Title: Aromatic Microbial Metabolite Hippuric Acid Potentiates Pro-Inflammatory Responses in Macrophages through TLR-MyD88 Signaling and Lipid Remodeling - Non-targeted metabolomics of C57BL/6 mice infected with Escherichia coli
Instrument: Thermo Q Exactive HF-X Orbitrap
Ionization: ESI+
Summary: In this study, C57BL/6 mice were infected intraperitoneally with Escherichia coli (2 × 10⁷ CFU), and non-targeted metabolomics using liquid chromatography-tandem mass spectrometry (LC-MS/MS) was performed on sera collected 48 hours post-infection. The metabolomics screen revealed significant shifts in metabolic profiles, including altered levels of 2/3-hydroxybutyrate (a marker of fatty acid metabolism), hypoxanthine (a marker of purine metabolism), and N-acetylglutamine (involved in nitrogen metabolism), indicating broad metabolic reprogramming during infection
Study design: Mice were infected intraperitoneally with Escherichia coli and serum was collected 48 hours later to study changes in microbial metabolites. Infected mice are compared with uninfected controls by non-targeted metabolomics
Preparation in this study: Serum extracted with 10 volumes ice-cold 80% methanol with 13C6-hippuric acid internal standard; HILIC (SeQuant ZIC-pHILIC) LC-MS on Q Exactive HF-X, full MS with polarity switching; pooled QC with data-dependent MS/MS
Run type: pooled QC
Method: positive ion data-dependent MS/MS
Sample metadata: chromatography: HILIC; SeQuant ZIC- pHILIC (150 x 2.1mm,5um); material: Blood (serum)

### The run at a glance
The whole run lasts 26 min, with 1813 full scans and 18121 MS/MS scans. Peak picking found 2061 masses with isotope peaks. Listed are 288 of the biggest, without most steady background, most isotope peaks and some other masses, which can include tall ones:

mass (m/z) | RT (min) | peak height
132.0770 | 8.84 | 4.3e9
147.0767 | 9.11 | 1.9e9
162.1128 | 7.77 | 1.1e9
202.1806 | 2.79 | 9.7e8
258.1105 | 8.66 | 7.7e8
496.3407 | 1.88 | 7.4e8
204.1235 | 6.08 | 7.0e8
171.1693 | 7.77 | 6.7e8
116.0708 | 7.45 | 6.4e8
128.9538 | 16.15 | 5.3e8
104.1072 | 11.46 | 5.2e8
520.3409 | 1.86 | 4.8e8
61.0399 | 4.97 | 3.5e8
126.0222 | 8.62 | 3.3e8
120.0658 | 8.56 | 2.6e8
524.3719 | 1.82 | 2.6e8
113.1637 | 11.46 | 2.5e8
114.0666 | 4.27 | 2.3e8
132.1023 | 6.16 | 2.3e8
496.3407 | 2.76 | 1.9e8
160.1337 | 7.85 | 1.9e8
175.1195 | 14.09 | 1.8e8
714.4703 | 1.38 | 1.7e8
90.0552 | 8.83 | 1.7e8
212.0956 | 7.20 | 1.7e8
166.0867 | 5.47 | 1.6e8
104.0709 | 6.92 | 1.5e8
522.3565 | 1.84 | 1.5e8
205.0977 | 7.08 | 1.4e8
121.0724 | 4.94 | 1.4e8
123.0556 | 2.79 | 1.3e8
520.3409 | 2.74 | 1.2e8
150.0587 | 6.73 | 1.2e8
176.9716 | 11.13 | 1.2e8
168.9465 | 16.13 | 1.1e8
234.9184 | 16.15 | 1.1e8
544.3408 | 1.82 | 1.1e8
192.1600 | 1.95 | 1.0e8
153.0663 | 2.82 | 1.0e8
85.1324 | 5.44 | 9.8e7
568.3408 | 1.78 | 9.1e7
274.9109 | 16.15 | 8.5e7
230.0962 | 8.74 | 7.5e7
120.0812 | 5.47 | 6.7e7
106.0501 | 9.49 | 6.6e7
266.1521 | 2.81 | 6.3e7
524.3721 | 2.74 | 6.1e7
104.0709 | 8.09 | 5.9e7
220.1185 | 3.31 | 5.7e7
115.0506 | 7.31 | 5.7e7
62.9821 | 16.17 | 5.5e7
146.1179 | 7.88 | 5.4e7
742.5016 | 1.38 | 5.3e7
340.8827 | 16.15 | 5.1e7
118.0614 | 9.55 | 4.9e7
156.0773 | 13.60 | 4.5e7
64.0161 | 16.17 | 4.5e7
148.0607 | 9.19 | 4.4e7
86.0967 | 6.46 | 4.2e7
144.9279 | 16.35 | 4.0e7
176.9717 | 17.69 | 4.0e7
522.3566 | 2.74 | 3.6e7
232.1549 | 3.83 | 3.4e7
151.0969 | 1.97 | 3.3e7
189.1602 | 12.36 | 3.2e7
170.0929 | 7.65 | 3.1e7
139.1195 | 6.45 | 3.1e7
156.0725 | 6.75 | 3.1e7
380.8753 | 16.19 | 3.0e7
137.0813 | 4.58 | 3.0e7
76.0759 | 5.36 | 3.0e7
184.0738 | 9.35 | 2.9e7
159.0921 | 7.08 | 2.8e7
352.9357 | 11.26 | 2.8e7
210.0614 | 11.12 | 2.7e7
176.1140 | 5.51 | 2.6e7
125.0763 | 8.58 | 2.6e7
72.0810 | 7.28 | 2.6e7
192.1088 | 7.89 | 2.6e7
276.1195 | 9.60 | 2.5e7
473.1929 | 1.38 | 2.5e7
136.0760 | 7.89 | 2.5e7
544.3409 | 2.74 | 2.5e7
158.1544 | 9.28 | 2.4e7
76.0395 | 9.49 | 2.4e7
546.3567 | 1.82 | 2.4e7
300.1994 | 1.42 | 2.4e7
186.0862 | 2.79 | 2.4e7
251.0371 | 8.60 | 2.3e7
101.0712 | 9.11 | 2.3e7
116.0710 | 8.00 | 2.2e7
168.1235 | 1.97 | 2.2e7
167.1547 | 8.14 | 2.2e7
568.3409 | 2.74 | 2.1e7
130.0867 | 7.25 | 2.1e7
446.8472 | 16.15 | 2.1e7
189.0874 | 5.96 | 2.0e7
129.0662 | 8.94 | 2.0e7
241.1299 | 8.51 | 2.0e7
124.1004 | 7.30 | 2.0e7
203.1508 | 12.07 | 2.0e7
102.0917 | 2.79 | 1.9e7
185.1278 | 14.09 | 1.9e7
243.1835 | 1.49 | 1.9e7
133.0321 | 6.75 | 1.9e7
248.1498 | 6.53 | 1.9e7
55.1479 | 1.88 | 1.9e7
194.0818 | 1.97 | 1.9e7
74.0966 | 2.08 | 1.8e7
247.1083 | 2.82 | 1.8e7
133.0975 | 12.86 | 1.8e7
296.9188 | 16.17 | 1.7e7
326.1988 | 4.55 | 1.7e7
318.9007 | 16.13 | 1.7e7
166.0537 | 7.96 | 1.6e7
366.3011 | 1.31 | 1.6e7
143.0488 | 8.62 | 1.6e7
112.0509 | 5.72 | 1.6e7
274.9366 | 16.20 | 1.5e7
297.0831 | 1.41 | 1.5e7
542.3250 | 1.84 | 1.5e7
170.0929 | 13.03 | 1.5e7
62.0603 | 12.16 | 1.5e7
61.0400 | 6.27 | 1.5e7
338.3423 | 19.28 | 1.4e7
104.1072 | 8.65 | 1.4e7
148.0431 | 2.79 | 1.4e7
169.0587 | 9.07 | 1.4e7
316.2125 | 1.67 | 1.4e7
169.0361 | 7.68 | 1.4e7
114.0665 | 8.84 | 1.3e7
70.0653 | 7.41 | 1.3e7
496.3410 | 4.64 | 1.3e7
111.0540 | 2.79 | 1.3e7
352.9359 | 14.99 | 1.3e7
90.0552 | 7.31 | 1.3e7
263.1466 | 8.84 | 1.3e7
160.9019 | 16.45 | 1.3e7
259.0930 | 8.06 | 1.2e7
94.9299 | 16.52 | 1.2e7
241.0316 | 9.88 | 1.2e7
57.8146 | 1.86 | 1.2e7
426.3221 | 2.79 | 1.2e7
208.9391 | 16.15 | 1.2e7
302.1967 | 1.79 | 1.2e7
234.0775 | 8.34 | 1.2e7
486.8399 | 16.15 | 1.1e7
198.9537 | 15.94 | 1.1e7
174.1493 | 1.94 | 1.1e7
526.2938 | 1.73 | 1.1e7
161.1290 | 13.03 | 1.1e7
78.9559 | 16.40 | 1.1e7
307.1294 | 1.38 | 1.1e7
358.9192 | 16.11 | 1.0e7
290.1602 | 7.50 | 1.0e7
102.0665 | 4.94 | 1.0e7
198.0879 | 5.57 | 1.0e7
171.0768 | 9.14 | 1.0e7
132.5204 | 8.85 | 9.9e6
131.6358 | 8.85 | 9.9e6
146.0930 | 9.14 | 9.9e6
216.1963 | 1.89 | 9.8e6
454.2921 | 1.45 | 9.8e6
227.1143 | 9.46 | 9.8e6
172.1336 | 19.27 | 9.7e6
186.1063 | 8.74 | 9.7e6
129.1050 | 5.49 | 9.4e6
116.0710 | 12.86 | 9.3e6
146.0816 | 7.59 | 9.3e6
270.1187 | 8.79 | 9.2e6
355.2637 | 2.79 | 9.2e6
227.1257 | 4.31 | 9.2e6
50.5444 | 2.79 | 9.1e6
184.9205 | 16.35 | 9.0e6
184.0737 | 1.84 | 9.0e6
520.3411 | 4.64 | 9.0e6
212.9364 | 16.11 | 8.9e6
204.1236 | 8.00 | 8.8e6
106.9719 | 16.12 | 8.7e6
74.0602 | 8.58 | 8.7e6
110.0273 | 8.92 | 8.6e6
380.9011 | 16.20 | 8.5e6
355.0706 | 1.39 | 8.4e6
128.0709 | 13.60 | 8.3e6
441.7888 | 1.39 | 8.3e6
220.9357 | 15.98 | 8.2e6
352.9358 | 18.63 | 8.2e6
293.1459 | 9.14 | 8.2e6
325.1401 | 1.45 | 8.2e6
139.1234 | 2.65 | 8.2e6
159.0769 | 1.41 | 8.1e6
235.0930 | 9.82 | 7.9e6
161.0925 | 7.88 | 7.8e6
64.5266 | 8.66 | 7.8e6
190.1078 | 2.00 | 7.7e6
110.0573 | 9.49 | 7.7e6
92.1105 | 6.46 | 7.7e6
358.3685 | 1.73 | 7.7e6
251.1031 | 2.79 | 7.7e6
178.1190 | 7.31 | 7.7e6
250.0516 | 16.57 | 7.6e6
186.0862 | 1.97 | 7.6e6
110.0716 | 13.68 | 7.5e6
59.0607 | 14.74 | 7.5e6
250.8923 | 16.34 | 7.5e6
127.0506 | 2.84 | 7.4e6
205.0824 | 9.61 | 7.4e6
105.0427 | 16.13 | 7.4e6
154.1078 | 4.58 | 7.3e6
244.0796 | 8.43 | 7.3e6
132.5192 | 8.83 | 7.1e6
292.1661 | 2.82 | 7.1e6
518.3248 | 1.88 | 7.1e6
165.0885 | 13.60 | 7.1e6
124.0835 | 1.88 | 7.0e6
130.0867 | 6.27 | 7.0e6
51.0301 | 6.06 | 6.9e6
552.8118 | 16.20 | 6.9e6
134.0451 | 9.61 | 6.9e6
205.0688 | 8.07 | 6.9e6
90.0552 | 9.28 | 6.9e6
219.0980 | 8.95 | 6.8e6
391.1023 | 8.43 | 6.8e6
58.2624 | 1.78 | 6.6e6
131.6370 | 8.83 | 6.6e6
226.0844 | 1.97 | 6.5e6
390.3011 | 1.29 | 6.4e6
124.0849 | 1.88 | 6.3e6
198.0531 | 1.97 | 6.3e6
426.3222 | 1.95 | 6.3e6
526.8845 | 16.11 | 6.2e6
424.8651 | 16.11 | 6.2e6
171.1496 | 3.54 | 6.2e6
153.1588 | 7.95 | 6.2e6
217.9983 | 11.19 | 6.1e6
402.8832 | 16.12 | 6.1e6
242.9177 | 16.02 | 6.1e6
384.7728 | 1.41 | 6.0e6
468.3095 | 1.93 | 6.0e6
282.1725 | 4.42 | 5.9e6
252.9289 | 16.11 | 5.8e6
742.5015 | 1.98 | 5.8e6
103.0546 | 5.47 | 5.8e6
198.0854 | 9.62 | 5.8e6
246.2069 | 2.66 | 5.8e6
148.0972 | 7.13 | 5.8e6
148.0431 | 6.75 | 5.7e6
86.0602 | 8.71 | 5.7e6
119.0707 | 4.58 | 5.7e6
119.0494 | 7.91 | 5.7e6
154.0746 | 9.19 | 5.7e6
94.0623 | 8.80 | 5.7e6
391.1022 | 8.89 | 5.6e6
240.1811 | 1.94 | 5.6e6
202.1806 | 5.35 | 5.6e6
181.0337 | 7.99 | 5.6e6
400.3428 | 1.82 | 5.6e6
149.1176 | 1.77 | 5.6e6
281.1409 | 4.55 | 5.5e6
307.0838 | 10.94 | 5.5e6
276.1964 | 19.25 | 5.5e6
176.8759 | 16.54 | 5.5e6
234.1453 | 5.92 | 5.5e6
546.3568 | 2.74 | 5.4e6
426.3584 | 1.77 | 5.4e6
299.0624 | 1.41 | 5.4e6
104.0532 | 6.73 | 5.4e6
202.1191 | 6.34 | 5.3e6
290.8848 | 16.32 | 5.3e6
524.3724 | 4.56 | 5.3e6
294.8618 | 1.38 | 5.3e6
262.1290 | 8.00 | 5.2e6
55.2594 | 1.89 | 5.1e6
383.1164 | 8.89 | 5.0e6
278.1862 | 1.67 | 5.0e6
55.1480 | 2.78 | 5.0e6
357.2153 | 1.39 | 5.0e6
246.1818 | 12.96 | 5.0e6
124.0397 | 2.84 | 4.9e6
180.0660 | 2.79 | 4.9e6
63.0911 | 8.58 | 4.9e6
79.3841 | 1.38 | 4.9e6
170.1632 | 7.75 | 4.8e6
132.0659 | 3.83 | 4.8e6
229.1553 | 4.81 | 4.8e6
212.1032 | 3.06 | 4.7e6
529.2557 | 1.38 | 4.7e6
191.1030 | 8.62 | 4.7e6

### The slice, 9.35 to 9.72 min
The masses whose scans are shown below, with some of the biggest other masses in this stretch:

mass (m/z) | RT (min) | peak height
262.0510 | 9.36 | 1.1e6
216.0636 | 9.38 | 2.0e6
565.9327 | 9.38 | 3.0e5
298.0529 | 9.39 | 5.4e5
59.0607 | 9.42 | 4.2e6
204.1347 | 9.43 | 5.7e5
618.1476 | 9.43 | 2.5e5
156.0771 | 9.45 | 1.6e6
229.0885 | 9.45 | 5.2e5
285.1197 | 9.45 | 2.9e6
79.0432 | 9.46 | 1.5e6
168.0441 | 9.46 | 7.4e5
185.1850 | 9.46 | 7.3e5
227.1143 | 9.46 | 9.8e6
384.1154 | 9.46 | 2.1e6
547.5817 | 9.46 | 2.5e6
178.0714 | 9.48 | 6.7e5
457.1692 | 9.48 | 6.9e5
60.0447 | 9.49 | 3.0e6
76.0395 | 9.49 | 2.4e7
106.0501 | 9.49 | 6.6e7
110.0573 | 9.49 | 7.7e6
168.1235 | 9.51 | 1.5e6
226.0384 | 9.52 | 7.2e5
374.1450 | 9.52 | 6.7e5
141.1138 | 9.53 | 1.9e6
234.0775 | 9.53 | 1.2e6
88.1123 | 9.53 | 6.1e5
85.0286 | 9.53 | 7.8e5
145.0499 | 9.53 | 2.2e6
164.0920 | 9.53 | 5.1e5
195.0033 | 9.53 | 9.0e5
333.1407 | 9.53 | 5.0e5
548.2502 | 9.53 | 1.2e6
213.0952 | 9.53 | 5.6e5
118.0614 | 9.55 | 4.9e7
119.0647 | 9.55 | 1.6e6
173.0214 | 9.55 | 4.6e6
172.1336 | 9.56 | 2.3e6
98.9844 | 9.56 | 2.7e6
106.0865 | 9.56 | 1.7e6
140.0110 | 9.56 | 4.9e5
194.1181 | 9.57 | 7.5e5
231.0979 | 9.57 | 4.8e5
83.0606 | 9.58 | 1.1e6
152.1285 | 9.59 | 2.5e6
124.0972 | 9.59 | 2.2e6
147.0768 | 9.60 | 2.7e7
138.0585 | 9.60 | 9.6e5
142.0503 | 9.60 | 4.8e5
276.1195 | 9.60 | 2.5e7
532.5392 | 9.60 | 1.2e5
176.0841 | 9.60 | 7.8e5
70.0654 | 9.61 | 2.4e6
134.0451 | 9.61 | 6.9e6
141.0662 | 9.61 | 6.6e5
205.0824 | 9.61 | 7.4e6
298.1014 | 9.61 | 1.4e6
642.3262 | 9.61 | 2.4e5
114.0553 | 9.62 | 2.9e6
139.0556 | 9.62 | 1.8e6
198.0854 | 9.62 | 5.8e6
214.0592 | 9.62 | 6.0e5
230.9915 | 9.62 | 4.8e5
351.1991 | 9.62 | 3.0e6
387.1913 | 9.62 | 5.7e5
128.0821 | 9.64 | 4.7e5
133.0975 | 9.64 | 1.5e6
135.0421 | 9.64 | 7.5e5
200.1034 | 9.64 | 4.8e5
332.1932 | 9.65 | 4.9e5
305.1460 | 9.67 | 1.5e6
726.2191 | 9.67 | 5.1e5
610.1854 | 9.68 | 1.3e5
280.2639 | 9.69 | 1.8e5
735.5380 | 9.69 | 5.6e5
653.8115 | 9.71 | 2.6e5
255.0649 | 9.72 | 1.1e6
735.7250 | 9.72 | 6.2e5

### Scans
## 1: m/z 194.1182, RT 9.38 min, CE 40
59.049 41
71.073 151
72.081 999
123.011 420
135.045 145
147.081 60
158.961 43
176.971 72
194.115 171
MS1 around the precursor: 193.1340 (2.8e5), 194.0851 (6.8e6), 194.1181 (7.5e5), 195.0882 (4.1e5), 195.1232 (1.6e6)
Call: Low-mass fragments fit 72.081 C4H10N+. The spectrum may be mixed.

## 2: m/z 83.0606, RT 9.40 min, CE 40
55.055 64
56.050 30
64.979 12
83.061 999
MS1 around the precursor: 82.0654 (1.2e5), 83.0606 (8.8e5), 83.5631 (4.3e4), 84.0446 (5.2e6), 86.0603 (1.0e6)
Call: C4H7N2+; most likely C4H6N2 as [M+H]+. No structure assigned.

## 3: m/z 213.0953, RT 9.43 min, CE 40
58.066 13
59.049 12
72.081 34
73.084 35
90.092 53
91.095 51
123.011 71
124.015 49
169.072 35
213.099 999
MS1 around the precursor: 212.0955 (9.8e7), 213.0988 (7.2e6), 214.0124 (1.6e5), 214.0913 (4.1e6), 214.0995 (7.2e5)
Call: Low-mass fragments fit 169.072 C6H9N4O2+, 90.092 C4H12NO+, 59.049 C3H7O+, 58.066 C3H8N+. The spectrum may be mixed.

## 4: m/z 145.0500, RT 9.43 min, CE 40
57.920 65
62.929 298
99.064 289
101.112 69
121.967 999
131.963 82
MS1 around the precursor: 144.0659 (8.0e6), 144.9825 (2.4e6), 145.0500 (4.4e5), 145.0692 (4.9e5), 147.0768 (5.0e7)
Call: Tentative composition C6H9O4+. Some main peaks are unassigned, so the spectrum may be mixed. The spectrum may be mixed.

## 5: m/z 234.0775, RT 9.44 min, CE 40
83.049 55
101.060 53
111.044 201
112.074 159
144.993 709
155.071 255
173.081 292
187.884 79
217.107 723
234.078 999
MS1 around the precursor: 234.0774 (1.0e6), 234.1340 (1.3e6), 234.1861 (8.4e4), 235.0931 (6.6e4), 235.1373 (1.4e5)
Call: C7H17NNaO4S+; most likely C7H17NO4S as [M+Na]+. No structure assigned. The spectrum may be mixed.

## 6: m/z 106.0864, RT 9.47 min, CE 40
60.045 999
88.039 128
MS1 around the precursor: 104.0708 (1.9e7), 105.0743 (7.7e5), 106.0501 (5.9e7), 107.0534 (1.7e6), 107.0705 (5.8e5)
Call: C4H12NO2+; most likely C4H11NO2 as [M+H]+. No structure assigned. The spectrum may be mixed.
Fragment ions:
- m/z 60.045 C2H6NO+ (C2H6O lost)

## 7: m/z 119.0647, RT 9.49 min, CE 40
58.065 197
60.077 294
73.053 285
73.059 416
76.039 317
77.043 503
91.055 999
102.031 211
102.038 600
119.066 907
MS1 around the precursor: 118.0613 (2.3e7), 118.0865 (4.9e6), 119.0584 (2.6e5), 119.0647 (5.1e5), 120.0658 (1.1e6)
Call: Tentative composition C3H8N3O2+. The selected precursor is its M+1 isotope peak. The spectrum may be mixed.

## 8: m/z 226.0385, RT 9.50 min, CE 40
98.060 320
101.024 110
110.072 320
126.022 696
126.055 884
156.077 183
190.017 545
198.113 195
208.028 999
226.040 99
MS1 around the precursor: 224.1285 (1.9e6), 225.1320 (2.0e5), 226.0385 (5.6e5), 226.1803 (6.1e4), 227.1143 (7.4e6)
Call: Likely succinoyltaurine, O=C(O)CCC(=O)NCCS(=O)(=O)O (C6H11NO6S, [M+H]+).
Fragment ions:
- m/z 98.060 C5H8NO+ (CH4O5S lost)
- m/z 101.024 C4H5O3+ from *C(=O)CCC(=O)O
- m/z 126.022 C2H8NO3S+ (C4H4O3 lost)
- m/z 126.055 C6H8NO2+
- m/z 190.017 C6H8NO4S+ (2 H2O lost)
- m/z 208.028 C6H10NO5S+ (H2O lost)
- m/z 226.040 C6H12NO6S+ (precursor)
Structure candidates for C6H11NO6S [M+H]+, most likely first:
- succinoyltaurine, O=C(O)CCC(=O)NCCS(=O)(=O)O, p=76%
- none of these, p=24%

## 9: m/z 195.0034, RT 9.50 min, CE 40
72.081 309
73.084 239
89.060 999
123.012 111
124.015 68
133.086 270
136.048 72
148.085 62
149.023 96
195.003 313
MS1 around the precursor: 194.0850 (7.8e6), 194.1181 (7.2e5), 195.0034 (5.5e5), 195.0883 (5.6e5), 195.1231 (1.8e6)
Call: Composition C3H9NaO6P+; not identified further. This ion alone may not settle the call. Some main peaks are unassigned, so the spectrum may be mixed. The spectrum may be mixed.

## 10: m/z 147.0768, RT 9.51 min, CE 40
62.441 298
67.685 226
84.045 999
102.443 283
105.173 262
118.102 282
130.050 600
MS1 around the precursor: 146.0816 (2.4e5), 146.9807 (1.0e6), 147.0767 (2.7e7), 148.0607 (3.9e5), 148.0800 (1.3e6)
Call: Composition C5H11N2O3+; not identified further.
Fragment ions:
- m/z 84.045 C4H6NO+ (CH5NO2 lost)
- m/z 130.050 C5H8NO3+ (NH3 lost)
Structure candidates for C5H10N2O3 [M+H]+, most likely first:
- Glutamine, NC(=O)CCC(N)C(=O)O, p=36%
- none of these, p=64%

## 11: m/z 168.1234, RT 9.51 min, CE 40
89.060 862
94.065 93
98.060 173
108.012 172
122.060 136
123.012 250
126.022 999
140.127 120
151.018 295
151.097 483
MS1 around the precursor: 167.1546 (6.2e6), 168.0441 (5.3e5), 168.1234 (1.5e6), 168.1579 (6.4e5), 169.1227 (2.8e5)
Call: Composition C6H18NO4+; not identified further.

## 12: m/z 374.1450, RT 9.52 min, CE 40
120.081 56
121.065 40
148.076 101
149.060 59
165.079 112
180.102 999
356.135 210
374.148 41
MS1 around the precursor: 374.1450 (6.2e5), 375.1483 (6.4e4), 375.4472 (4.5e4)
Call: C16H24NO9+; most likely C16H23NO9 as [M+H]+. No structure assigned. Likely class: Organooxygen compounds.
Fragment ions:
- m/z 120.081 C8H10N+
- m/z 121.065 C8H9O+
- m/z 148.076 C9H10NO+
- m/z 149.060 C9H9O2+
- m/z 165.079 C9H11NO2+•
- m/z 180.102 C10H14NO2+ (C6H10O7 lost)
- m/z 356.135 C16H22NO8+ (H2O lost)
- m/z 374.148 C16H24NO9+ (precursor)
Structure candidates for C16H23NO9 [M+H]+, most likely first:
- CNCC(O)c1ccc(OC2OC(C(=O)O)C(O)C(O)C2O)c(OC)c1, p=44%
- none of these, p=56%

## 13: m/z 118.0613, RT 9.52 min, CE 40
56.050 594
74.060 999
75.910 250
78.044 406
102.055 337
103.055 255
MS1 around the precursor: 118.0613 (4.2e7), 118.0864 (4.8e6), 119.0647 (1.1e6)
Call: C3H8N3O2+; most likely C3H7N3O2 as [M+H]+. No structure assigned.

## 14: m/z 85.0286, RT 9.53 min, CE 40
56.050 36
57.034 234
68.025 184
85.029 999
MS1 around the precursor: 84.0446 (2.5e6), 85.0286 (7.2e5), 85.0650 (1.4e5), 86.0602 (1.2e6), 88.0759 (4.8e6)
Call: Composition C4H5O2+; not identified further. Possibly formed in the source.
Fragment ions:
- m/z 57.034 C3H5O+ (CO lost)
- m/z 85.029 C4H5O2+ (precursor)

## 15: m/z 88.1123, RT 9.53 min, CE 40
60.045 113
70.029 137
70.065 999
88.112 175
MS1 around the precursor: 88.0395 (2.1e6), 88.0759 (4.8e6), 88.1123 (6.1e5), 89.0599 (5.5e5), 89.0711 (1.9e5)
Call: Composition C5H14N+; not identified further. The spectrum may be mixed.

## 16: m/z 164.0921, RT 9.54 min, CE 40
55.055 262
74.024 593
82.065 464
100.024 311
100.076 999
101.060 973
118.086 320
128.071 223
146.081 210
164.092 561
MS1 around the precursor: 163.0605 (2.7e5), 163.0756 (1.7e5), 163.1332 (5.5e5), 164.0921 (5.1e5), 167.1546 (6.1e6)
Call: C6H14NO4+; most likely C6H13NO4 as [M+H]+. No structure assigned. Likely class: Carboxylic acids and derivatives.
Fragment ions:
- m/z 55.055 C4H7+ (C2H7NO4 lost)
- m/z 74.024 C2H4NO2+ (C4H10O2 lost)
- m/z 82.065 C5H8N+
- m/z 100.076 C5H10NO+ (CH2O2 + H2O lost)
- m/z 101.060 C5H9O2+ (CH5NO2 lost)
- m/z 118.086 C5H12NO2+ (CH2O2 lost)
- m/z 128.071 C6H10NO2+ (2 H2O lost)
- m/z 146.081 C6H12NO3+ (H2O lost)
- m/z 164.092 C6H14NO4+ (precursor)
Structure candidates for C6H13NO4 [M+H]+, most likely first:
- 2-amino-5,6-dihydroxyhexanoic acid, NC(CCC(O)CO)C(=O)O, p=15%
- 2-amino-6,6-dihydroxyhexanoic acid, NC(CCCC(O)O)C(=O)O, p=6%
- none of these, p=79%

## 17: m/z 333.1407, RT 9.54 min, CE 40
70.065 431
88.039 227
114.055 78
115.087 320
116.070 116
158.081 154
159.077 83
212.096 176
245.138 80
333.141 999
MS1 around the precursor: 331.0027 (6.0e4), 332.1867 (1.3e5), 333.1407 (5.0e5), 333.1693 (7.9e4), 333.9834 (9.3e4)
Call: C12H21N4O7+; most likely C12H20N4O7 as [M+H]+. No structure assigned. Likely class: Carboxylic acids and derivatives.
Fragment ions:
- m/z 70.065 C4H8N+
- m/z 88.039 C3H6NO2+
- m/z 114.055 C5H8NO2+
- m/z 115.087 C5H11N2O+
- m/z 116.070 C5H10NO2+
- m/z 158.081 C7H12NO3+ (C5H9N3O4 lost)
- m/z 159.077 C6H11N2O3+ (C6H10N2O4 lost)
- m/z 333.141 C12H21N4O7+ (precursor)
Structure candidates for C12H20N4O7 [M+H]+, most likely first:
- CC(=O)NC(CCCNC(=N)NC(CC(=O)O)C(=O)O)C(=O)O (in silico), p=22%
- none of these, p=78%

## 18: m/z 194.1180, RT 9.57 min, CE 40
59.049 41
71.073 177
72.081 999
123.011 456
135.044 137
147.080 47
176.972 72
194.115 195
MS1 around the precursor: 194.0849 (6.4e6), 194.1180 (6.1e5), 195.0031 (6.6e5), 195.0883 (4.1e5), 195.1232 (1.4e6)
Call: Low-mass fragments fit 72.081 C4H10N+. The spectrum may be mixed.

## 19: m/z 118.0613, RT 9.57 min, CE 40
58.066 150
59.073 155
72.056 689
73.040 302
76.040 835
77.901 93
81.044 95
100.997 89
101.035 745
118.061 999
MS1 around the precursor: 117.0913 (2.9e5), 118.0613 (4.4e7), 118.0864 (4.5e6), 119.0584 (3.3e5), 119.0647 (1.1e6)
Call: C3H8N3O2+; most likely C3H7N3O2 as [M+H]+. No structure assigned. Likely class: Carboxylic acids and derivatives.
Fragment ions:
- m/z 73.040 C2H5N2O+ (CH3NO lost)
- m/z 76.040 C2H6NO2+ (CH2N2 lost)
- m/z 101.035 C3H5N2O2+ (NH3 lost)
- m/z 118.061 C3H8N3O2+ (precursor)

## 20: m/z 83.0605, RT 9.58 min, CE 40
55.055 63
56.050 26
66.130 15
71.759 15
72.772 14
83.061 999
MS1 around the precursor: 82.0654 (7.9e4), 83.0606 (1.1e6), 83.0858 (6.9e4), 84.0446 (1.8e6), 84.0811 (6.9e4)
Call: C4H7N2+; most likely C4H6N2 as [M+H]+. No structure assigned.

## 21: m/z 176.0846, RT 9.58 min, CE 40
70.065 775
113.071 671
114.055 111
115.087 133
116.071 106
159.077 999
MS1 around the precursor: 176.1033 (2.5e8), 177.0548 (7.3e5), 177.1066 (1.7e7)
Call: Low-mass fragments fit 115.087 C5H11N2O+, 113.071 C5H9N2O+, 70.065 C4H8N+. Often a marker: 70.065 (proline immonium); isomers are possible. The spectrum may be mixed.

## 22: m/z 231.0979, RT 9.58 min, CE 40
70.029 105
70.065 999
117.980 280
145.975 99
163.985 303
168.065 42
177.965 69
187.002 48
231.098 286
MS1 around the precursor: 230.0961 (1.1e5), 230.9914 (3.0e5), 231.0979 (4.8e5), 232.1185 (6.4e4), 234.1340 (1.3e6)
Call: C9H15N2O5+; most likely C9H14N2O5 as [M+H]+. No structure assigned.
Fragment ions:
- m/z 70.029 C3H4NO+ (C6H11NO4 lost)
- m/z 70.065 C4H8N+ (C5H7NO5 lost)
- m/z 168.065 C8H10NO3+ (CH5NO2 lost)
- m/z 231.098 C9H15N2O5+ (precursor)
Structure candidates for C9H14N2O5 [M+H]+, most likely first:
- H-Pro-Asp-OH, O=C(O)CC(NC(=O)C1CCCN1)C(=O)O, p=12%
- Aspartyl-proline, NC(CC(=O)O)C(=O)N1CCCC1C(=O)O, p=3%
- none of these, p=85%

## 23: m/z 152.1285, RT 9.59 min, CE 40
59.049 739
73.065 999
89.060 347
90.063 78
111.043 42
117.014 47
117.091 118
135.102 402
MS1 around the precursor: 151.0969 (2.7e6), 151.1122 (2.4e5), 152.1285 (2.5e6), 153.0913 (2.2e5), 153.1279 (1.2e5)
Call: Tentatively 2-(2-Ethoxyethoxy)ethanol, CCOCCOCCO or a related isomer (C6H14O3, [M+NH4]+). Likely class: Organooxygen compounds.
Fragment ions:
- m/z 59.049 C3H7O+
- m/z 73.065 C4H9O+
- m/z 89.060 C4H9O2+
- m/z 117.091 C6H13O2+ (H2O + NH3 lost)
- m/z 135.102 C6H15O3+ (NH3 lost)
Structure candidates for C6H14O3 [M+NH4]+, most likely first:
- 2-(2-Ethoxyethoxy)ethanol, CCOCCOCCO, p=47%
- none of these, p=53%

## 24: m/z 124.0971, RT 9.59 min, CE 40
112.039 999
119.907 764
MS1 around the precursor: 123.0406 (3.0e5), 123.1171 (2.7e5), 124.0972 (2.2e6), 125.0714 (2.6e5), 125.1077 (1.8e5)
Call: Tentative composition C4H14NO3+. This ion alone may not settle the call.

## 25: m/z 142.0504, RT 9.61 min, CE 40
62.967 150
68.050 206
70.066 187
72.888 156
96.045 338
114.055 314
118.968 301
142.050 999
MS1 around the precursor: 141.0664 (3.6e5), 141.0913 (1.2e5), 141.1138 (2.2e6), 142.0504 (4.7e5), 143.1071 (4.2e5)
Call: Composition C6H8NO3+; not identified further.
Fragment ions:
- m/z 68.050 C4H6N+ (C2H2O3 lost)
- m/z 70.066 C4H8N+ (C2O3 lost)
- m/z 96.045 C5H6NO+ (CH2O2 lost)
- m/z 114.055 C5H8NO2+ (CO lost)
- m/z 142.050 C6H8NO3+ (precursor)
Structure candidates for C6H7NO3 [M+H]+, most likely first:
- 3-methyl-5-oxo-1,2-dihydropyrrole-2-carboxylic acid, CC1=CC(=O)NC1C(=O)O, p=20%
- N-(4-methyl-5-oxo-2H-furan-3-yl)formamide, CC1=C(NC=O)COC1=O, p=9%
- 5-prop-1-en-2-yl-1,3-oxazolidine-2,4-dione, C=C(C)C1OC(=O)NC1=O, p=3%
- none of these, p=68%

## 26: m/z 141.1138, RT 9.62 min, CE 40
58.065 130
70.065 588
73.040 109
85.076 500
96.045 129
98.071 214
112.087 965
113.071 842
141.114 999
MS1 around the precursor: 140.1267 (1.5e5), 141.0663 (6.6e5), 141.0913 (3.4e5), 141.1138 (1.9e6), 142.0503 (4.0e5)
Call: C6H13N4+; most likely C6H12N4 as [M+H]+. No structure assigned. Likely class: Diazinanes.
Fragment ions:
- m/z 58.065 C3H8N+ (C3H5N3 lost)
- m/z 70.065 C4H8N+ (C2H5N3 lost)
- m/z 85.076 C4H9N2+ (C2H4N2 lost)
- m/z 98.071 C4H8N3+ (C2H5N lost)
- m/z 112.087 C5H10N3+ (CH3N lost)
- m/z 141.114 C6H13N4+ (precursor)

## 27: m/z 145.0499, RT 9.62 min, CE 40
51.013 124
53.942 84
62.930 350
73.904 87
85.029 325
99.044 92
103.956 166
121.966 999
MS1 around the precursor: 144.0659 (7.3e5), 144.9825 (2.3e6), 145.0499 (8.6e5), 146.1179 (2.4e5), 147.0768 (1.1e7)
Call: Tentative composition C6H9O4+. Possibly formed in the source. Some main peaks are unassigned, so the spectrum may be mixed. The spectrum may be mixed.

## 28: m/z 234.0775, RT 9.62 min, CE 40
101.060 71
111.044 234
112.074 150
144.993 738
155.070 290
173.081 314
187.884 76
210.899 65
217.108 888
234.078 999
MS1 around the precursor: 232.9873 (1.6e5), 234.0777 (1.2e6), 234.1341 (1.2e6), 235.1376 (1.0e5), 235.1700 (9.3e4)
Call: C7H17NNaO4S+; most likely C7H17NO4S as [M+Na]+. No structure assigned.

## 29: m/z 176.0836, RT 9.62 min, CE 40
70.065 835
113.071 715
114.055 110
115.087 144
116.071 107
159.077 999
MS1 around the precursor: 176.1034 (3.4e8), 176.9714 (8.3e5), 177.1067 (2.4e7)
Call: Low-mass fragments fit 115.087 C5H11N2O+, 113.071 C5H9N2O+, 70.065 C4H8N+. Often a marker: 70.065 (proline immonium); isomers are possible. The spectrum may be mixed.

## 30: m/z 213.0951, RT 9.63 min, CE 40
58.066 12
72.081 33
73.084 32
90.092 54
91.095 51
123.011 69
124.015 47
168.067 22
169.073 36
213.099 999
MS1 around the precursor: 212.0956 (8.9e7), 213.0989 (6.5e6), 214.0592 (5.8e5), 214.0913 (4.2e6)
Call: Low-mass fragments fit 90.092 C4H12NO+, 58.066 C3H8N+. The spectrum may be mixed.

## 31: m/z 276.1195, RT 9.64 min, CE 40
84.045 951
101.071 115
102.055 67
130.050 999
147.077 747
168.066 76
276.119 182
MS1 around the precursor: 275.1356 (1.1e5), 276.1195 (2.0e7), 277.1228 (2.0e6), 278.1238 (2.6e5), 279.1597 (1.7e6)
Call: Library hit: gamma-Glutamylglutamine; C10H17N3O6; [M+H]+; NC(=O)CCC(NC(=O)CCC(N)C(=O)O)C(=O)O. The isomer Glu-Gln (NC(=O)CCC(NC(=O)C(N)CCC(=O)O)C(=O)O) fits about as well. Compound class: Organic acids and derivatives > Carboxylic acids and derivatives.
Fragment ions:
- m/z 84.045 C4H6NO+ (C6H12N2O5 lost)
- m/z 101.071 C4H9N2O+ (C6H9NO5 lost)
- m/z 102.055 C4H8NO2+ (C6H10N2O4 lost)
- m/z 130.050 C5H8NO3+ (C5H10N2O3 lost)
- m/z 147.077 C5H11N2O3+ (C5H7NO3 lost)
- m/z 168.066 C8H10NO3+ (C2H8N2O3 lost)
- m/z 276.119 C10H18N3O6+ (precursor)

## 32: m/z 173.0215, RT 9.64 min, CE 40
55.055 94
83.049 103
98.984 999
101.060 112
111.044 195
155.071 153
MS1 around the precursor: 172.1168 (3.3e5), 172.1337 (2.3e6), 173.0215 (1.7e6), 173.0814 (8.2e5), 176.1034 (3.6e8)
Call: C3H10O6P+; most likely C3H9O6P as [M+H]+. No structure assigned.
Fragment ions:
- m/z 98.984 H4O4P+ (C3H6O2 lost)
Structure candidates for C3H9O6P [M+H]+, most likely first:
- Glycerol 3-phosphate, O=P(O)(O)OCC(O)CO, p=17%
- Glycerol 2-phosphate, O=P(O)(O)OC(CO)CO, p=8%
- 1,1-dihydroxypropan-2-yl dihydrogen phosphate, CC(OP(=O)(O)O)C(O)O, p=4%
- 1,2-dihydroxypropyl dihydrogen phosphate, CC(O)C(O)OP(=O)(O)O, p=4%
- none of these, p=67%

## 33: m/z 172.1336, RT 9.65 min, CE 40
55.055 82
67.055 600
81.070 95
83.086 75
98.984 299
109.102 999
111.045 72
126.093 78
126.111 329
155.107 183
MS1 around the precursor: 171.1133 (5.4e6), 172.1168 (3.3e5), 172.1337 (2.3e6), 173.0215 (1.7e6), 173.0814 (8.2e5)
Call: Composition C9H18NO2+; not identified further.
Fragment ions:
- m/z 55.055 C4H7+ (C5H11NO2 lost)
- m/z 67.055 C5H7+ (C4H11NO2 lost)
- m/z 81.070 C6H9+ (C3H9NO2 lost)
- m/z 83.086 C6H11+ (C3H7NO2 lost)
- m/z 109.102 C8H13+ (CH5NO2 lost)
- m/z 155.107 C9H15O2+ (NH3 lost)

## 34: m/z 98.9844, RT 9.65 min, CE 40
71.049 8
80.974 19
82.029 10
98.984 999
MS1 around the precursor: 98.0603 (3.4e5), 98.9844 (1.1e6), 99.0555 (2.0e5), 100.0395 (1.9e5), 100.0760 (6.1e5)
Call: Composition H4O4P+; not identified further. Possibly formed in the source.
Fragment ions:
- m/z 80.974 H2O3P+ (H2O lost)
- m/z 98.984 H4O4P+ (precursor)

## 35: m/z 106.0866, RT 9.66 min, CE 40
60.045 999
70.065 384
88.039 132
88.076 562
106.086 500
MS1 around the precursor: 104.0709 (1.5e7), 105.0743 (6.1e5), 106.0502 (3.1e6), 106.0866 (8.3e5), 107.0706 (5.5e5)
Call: C4H12NO2+; most likely C4H11NO2 as [M+H]+. No structure assigned.
Fragment ions:
- m/z 60.045 C2H6NO+ (C2H6O lost)
- m/z 70.065 C4H8N+ (2 H2O lost)
- m/z 88.076 C4H10NO+ (H2O lost)
- m/z 106.086 C4H12NO2+ (precursor)
Structure candidates for C4H11NO2 [M+H]+, most likely first:
- Diethanolamine, OCCNCCO, p=13%
- none of these, p=87%

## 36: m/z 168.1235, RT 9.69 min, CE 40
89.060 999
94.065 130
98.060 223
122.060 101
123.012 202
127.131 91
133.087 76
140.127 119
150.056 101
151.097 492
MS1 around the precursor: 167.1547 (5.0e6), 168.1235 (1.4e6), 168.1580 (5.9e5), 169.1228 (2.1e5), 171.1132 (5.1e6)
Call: Composition C6H18NO4+; not identified further. Likely class: Organooxygen compounds.
Fragment ions:
- m/z 89.060 C4H9O2+
- m/z 133.087 C6H13O3+ (H2O + NH3 lost)
- m/z 151.097 C6H15O4+ (NH3 lost)

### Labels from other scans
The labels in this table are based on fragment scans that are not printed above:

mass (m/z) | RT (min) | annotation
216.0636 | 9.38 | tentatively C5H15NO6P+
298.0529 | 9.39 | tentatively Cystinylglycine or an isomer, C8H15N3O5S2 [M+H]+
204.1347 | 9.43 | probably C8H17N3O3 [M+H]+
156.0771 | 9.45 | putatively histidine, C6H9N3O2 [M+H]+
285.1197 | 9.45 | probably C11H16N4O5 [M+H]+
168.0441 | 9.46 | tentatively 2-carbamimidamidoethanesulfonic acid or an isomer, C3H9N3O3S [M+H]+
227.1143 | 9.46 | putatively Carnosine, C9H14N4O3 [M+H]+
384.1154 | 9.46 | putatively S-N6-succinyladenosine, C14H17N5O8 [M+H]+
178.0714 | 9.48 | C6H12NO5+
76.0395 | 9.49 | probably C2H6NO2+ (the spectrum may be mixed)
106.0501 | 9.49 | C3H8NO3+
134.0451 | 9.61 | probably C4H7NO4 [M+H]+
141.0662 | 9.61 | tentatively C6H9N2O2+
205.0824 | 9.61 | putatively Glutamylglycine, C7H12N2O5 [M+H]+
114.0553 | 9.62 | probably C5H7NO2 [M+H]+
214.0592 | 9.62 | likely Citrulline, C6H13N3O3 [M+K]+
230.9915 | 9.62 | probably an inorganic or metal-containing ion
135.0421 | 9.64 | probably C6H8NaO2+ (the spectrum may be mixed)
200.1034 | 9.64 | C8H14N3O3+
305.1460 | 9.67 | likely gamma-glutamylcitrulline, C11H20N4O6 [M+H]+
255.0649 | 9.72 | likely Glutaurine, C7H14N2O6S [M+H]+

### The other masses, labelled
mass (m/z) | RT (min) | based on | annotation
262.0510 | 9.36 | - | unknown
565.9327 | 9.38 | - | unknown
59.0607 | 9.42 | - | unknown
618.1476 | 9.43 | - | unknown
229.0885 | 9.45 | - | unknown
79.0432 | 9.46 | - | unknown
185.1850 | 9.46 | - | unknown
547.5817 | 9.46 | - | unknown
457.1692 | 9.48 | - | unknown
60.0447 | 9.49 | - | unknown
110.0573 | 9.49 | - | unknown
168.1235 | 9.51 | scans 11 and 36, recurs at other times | probably C6H18NO4+ (perhaps background, or a peak's tail)
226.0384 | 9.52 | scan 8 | likely succinoyltaurine, C6H11NO6S [M+H]+
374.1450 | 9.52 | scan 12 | probably C16H23NO9 [M+H]+
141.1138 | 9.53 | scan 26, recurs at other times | probably C6H12N4 [M+H]+ (perhaps background, or a peak's tail)
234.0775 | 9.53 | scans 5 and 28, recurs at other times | probably C7H17NO4S [M+Na]+ (the spectrum may be mixed) (perhaps background, or a peak's tail)
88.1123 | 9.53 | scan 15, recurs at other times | probably C5H14N+ (the spectrum may be mixed) (perhaps background, or a peak's tail)
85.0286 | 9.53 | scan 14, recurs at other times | C4H5O2+ (perhaps background, or a peak's tail)
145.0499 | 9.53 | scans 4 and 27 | tentatively C6H9O4+ (the spectrum may be mixed)
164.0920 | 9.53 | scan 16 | probably C6H13NO4 [M+H]+
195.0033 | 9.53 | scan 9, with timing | probably [M+Na]+ of the molecule that gives 173.0214 (C3H9O6P)
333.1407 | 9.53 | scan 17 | probably C12H20N4O7 [M+H]+
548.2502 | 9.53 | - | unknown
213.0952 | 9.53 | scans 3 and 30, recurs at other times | unknown (perhaps background, or a peak's tail)
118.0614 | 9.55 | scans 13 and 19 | probably C3H7N3O2 [M+H]+
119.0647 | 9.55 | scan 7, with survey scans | probably an isotope peak of 118.0614
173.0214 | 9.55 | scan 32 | probably C3H9O6P [M+H]+
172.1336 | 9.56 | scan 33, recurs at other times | C9H18NO2+ (perhaps background, or a peak's tail)
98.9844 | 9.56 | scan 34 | probably H4O4P+
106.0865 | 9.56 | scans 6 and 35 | probably C4H11NO2 [M+H]+ (the spectrum may be mixed)
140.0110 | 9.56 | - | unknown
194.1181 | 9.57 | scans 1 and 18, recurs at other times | unknown (perhaps background, or a peak's tail)
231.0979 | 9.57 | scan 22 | probably C9H14N2O5 [M+H]+
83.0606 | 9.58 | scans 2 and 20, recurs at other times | probably C4H6N2 [M+H]+ (perhaps background, or a peak's tail)
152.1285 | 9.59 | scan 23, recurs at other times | tentatively 2-(2-Ethoxyethoxy)ethanol or an isomer, C6H14O3 [M+NH4]+, usually a lab contaminant (perhaps background, or a peak's tail)
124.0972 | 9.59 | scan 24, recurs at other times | tentatively C4H14NO3+ (perhaps background, or a peak's tail)
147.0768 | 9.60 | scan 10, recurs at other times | C5H11N2O3+ (perhaps background, or a peak's tail)
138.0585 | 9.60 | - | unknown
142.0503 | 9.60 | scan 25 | C6H8NO3+
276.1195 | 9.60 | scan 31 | putatively gamma-Glutamylglutamine or an isomer, C10H17N3O6 [M+H]+
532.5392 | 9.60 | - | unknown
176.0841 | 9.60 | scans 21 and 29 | unknown
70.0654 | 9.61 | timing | probably [M+H-2H2O]+ of the molecule that gives 106.0865 (C4H11NO2)
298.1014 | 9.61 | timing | probably [M+Na]+ of the molecule that gives 276.1195 (putatively gamma-Glutamylglutamine or an isomer)
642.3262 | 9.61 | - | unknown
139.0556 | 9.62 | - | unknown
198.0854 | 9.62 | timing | probably [M+Na]+ of the molecule that gives 214.0592 (likely Citrulline)
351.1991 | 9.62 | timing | probably [2M+H]+ of the molecule that gives 214.0592 (likely Citrulline)
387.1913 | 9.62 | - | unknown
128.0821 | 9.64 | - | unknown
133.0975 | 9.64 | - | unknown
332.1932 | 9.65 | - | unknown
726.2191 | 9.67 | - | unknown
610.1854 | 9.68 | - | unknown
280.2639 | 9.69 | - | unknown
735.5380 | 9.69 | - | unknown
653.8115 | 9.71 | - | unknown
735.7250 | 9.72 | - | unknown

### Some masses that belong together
- At 9.55 min, 2 masses probably come from one molecule, C3H9O6P: 173.0214 [M+H]+ and 195.0033 [M+Na]+.
- At 9.56 min, 2 masses probably come from one molecule, C4H11NO2: 106.0865 [M+H]+ and 70.0654 [M+H-2H2O]+.
- At 9.60 min, 2 masses probably come from one molecule, putatively gamma-Glutamylglutamine or an isomer (C10H17N3O6): 276.1195 [M+H]+ and 298.1014 [M+Na]+.
- At 9.62 min, 3 masses probably come from one molecule, likely Citrulline (C6H13N3O3): 214.0592 [M+K]+, 198.0854 [M+Na]+ and 351.1991 [2M+H]+.